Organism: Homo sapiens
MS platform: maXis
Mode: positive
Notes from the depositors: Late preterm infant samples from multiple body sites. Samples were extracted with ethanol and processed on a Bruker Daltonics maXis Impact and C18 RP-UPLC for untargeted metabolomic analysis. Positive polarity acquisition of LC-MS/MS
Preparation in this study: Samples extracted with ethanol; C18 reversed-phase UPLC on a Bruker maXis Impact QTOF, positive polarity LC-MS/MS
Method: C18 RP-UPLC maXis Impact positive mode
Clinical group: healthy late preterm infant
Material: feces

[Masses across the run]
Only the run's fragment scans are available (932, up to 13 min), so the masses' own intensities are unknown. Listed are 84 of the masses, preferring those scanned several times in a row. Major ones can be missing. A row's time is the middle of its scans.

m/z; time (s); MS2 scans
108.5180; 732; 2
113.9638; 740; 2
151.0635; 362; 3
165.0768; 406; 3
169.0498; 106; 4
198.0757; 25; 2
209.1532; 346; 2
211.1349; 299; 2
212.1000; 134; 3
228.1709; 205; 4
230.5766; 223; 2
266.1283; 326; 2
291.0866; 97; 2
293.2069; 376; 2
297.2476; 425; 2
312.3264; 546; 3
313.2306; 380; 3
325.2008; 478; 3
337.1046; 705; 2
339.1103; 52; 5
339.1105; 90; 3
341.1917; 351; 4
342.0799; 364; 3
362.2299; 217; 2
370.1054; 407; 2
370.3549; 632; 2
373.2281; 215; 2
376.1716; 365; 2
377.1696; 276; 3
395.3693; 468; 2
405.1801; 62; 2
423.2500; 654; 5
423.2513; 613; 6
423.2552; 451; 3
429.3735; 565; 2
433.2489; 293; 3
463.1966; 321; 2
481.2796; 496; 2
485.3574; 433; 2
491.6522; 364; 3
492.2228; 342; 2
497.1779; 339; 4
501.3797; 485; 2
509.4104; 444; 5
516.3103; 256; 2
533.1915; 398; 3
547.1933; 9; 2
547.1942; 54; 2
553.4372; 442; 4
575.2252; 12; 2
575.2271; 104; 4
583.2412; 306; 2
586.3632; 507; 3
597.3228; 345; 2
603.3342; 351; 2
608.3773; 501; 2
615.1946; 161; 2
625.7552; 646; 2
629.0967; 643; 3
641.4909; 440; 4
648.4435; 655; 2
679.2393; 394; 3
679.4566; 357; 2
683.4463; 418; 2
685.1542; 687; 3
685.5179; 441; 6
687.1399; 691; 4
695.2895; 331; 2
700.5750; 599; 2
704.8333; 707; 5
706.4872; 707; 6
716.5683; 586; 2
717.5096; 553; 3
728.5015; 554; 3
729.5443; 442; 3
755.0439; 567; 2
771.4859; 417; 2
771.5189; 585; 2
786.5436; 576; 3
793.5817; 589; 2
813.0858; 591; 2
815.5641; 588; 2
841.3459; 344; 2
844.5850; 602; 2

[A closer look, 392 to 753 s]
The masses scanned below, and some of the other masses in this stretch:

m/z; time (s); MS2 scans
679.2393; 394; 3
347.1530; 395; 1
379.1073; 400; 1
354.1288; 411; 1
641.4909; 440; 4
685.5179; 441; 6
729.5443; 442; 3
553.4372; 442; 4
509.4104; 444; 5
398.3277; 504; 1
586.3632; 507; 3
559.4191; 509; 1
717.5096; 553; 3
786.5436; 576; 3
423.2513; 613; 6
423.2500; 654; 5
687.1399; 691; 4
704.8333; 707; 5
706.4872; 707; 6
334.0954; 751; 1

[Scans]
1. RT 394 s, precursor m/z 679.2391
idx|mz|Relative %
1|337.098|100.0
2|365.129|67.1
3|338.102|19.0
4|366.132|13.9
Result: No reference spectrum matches. Formula candidates: C36H39O13+, score 0.20.

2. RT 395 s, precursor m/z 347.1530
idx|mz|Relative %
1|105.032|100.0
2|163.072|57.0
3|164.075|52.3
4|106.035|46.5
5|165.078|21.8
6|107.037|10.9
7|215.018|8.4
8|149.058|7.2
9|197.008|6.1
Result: Ion formula probably C19H23O6+. The call may need more than this one scan. Much of the strong signal is not assigned to this ion.

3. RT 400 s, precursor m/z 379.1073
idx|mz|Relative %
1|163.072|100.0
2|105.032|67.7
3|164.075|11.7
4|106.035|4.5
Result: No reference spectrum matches. Formula candidates: C20H21NaO4P+, score 0.09.

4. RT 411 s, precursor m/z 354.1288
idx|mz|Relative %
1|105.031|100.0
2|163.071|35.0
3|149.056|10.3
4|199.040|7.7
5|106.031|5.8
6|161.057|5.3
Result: Ion formula C18H21NNaO5+; adduct and structure open. Another ion of the same compound would help confirm this. Confidence 0.93.
Annotated peaks: 105.031 C5H6NaO+ | 149.056 C7H10NaO2+ | 161.057 C8H10NaO2+ | 199.040 C12H7O3+

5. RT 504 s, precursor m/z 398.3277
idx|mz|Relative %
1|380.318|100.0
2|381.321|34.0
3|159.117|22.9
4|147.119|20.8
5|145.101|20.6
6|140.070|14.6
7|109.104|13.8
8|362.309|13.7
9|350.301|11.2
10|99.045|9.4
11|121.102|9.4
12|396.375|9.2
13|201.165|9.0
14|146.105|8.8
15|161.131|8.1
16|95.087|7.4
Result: Ion formula probably C23H44NO4+. Confidence 0.82.
Annotated peaks: 95.087 C7H11+ | 99.045 C5H7O2+ | 121.102 C9H13+ | 140.070 C7H10NO2+ | 145.101 C11H13+ | 159.117 C12H15+ | 161.131 C12H17+ | 201.165 C15H21+ | 362.309 C23H40NO2+ loss of 2 H2O | 380.318 C23H42NO3+ loss of H2O

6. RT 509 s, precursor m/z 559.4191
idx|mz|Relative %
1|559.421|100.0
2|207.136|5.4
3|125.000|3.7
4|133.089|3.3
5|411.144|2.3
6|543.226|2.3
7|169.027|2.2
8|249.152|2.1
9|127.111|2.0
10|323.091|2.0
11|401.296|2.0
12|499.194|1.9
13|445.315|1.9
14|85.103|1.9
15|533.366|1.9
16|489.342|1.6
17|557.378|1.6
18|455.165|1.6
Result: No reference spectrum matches. No formula scored well. Low-mass fragments fit 85.103 C6H13+.

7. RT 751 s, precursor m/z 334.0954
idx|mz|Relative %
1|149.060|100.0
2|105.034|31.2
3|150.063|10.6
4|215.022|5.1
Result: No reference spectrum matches. Formula candidates: C15H17N3O4P+, score 0.11.

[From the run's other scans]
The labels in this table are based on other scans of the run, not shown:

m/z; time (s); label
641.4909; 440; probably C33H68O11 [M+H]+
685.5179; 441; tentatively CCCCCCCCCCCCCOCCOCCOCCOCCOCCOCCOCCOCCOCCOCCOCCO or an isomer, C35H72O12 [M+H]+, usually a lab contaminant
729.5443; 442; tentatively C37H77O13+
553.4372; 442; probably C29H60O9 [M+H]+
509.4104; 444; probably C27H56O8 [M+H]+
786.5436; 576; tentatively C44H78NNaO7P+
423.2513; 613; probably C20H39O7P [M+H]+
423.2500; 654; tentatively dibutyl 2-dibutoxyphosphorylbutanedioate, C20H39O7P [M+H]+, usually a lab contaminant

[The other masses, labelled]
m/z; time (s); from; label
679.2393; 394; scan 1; unknown
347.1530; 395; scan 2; tentatively C19H23O6+ (the spectrum may be mixed)
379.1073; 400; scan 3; unknown
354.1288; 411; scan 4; probably C18H21NNaO5+
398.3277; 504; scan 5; tentatively C23H44NO4+
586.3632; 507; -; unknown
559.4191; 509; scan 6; unknown
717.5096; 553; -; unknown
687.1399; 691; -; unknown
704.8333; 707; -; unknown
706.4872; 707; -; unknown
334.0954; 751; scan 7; unknown